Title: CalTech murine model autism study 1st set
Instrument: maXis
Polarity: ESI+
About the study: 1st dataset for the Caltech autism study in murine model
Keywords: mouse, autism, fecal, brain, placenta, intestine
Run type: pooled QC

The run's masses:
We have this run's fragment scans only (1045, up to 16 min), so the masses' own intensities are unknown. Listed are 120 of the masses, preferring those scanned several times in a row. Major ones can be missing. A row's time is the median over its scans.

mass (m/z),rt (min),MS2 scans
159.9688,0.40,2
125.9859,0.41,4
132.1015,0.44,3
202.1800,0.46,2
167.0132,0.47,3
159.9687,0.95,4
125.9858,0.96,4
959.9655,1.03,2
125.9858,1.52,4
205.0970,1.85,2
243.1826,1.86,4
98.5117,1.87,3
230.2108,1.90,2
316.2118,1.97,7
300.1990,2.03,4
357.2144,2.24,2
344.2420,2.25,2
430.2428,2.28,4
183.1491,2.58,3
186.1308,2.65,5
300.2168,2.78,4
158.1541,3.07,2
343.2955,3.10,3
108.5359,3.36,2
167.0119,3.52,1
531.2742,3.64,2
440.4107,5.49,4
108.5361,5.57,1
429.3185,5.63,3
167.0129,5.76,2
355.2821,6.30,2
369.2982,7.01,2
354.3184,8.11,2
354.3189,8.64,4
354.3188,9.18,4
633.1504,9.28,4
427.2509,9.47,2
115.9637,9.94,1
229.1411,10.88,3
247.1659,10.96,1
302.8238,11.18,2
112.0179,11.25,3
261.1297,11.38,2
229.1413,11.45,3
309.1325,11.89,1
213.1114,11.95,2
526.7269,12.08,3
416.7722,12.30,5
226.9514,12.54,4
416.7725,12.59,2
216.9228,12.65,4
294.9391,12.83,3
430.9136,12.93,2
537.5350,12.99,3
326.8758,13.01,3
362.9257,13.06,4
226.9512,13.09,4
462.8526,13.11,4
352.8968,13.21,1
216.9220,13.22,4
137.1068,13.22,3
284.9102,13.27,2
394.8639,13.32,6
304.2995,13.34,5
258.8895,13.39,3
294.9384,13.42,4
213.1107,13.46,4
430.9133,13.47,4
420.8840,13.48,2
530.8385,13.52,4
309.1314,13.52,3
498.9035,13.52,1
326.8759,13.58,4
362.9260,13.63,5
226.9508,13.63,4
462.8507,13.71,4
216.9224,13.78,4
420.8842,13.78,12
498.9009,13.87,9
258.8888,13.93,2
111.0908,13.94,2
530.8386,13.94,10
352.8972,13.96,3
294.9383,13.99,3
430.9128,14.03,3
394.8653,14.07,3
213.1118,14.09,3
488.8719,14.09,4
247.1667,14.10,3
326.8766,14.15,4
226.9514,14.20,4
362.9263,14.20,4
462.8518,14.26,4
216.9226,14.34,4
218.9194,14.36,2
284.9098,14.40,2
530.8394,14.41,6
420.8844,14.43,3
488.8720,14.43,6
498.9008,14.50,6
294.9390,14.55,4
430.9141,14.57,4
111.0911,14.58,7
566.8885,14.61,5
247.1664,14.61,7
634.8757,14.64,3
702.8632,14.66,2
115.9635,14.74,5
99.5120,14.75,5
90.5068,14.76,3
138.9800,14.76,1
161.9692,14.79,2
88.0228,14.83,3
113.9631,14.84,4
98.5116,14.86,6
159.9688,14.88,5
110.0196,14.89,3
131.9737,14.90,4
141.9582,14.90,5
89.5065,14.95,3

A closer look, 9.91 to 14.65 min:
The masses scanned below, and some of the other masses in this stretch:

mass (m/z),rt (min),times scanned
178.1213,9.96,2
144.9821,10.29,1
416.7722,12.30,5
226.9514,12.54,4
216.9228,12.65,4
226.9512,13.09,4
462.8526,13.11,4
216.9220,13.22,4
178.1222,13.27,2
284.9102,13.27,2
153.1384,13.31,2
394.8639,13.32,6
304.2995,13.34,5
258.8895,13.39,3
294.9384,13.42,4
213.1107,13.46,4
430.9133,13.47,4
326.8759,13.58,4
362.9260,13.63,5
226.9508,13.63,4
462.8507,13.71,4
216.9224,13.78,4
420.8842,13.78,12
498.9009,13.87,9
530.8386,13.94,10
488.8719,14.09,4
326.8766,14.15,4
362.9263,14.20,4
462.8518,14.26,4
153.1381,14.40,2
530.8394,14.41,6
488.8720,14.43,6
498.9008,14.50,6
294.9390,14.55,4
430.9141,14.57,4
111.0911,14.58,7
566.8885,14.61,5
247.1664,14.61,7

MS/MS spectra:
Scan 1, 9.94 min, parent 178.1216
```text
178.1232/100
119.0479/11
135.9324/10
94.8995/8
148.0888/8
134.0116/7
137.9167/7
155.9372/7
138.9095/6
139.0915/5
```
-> Ion formula C11H16NO+; adduct and structure open. A better scan would help confirm this.

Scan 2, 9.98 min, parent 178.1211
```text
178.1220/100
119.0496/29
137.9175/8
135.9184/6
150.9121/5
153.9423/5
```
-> Ion formula probably C11H16NO+. A better scan would help confirm this.
Peak assignments:
- m/z 119.0496 C8H7O+ (loss of C3H9N)
- m/z 178.1220 C11H16NO+ (precursor)

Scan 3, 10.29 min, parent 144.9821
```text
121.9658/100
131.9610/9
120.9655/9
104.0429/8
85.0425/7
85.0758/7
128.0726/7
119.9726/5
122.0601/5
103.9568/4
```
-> Likely inorganic or metal-containing ion.

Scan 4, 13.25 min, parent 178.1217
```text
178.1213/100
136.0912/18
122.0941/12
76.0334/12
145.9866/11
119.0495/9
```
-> Ion formula C11H16NO+; adduct and structure open. A better scan would help confirm this.

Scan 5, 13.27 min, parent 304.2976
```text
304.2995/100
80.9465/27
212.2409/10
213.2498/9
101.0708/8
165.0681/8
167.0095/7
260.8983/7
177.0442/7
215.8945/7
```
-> Ion formula probably C21H38N+. A better scan would help confirm this.

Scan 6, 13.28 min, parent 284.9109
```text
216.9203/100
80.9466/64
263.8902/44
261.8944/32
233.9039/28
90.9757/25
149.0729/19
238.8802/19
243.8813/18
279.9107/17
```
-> Likely inorganic or metal-containing ion. A better scan would help confirm this.

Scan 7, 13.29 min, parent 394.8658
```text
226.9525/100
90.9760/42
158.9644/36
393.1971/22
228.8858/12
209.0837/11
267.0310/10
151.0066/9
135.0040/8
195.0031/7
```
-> Likely inorganic or metal-containing ion.

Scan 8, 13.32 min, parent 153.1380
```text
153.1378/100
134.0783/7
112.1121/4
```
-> Ion formula probably C9H17N2+. A better scan would help confirm this.

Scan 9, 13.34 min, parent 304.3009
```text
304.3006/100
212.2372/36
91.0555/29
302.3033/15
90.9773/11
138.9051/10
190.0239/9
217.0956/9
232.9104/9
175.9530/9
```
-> Tentatively Benzododecinium, CCCCCCCCCCCC[N+](C)(C)Cc1ccccc1 or a related isomer (C21H38N, [M]+).

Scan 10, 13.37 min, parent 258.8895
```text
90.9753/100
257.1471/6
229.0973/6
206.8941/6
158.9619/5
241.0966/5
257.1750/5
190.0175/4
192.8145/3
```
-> Likely salt cluster ion: CH5O4Cl2Na3K+. A better scan would help confirm this.

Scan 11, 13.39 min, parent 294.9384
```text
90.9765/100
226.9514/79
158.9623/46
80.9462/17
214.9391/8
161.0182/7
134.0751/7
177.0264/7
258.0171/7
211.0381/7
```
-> Likely salt cluster ion.

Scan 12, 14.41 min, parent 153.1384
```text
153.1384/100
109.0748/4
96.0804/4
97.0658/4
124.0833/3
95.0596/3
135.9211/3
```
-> Ion formula C9H17N2+; adduct and structure open.
Peak assignments:
- m/z 95.0596 C5H7N2+ (loss of C4H10)
- m/z 96.0804 C6H10N+ (loss of C3H7N)
- m/z 109.0748 C6H9N2+ (loss of C3H8)
- m/z 153.1384 C9H17N2+ (precursor)

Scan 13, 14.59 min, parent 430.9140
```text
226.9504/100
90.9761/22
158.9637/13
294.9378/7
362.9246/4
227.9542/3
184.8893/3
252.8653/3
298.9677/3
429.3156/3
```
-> Likely salt cluster ion.

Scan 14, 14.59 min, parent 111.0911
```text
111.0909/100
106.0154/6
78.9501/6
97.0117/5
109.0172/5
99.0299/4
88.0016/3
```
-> Ion formula probably C6H11N2+. A better scan would help confirm this.

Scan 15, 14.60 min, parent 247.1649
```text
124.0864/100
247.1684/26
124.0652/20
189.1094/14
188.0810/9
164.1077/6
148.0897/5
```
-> Ion formula C12H19N6+; adduct and structure open. A better scan would help confirm this.
Peak assignments:
- m/z 124.0864 C6H10N3+
- m/z 247.1684 C12H19N6+ (precursor)

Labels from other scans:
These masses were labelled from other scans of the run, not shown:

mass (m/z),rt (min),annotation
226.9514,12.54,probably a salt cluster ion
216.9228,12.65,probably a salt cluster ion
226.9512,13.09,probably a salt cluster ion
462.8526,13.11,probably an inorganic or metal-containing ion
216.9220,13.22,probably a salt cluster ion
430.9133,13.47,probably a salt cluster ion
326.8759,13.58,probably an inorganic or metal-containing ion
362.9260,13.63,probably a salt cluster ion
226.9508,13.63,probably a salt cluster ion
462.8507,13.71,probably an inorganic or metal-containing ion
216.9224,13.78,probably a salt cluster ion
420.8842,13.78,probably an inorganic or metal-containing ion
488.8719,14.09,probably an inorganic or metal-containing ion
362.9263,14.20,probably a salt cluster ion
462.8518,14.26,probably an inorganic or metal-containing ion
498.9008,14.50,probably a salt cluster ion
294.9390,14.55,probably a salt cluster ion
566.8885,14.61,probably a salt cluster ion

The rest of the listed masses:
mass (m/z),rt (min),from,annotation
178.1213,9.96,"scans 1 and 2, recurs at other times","probably C11H16NO+ (perhaps background, or a peak's tail)"
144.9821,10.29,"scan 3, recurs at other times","probably an inorganic or metal-containing ion (perhaps background, or a peak's tail)"
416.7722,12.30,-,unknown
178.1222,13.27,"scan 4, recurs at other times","probably C11H16NO+ (perhaps background, or a peak's tail)"
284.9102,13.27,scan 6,probably an inorganic or metal-containing ion
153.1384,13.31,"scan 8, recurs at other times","tentatively C9H17N2+ (perhaps background, or a peak's tail)"
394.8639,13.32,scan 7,probably an inorganic or metal-containing ion
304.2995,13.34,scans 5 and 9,"tentatively Benzododecinium or an isomer, C21H38N [M]+, usually a lab contaminant"
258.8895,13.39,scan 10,probably a salt cluster ion
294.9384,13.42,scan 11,probably a salt cluster ion
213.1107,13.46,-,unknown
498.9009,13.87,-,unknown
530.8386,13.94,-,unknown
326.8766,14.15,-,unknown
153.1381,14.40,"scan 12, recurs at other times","C9H17N2+ (perhaps background, or a peak's tail)"
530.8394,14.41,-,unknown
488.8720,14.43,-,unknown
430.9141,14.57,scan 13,probably a salt cluster ion
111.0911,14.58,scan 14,tentatively C6H11N2+
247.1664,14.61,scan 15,probably C12H19N6+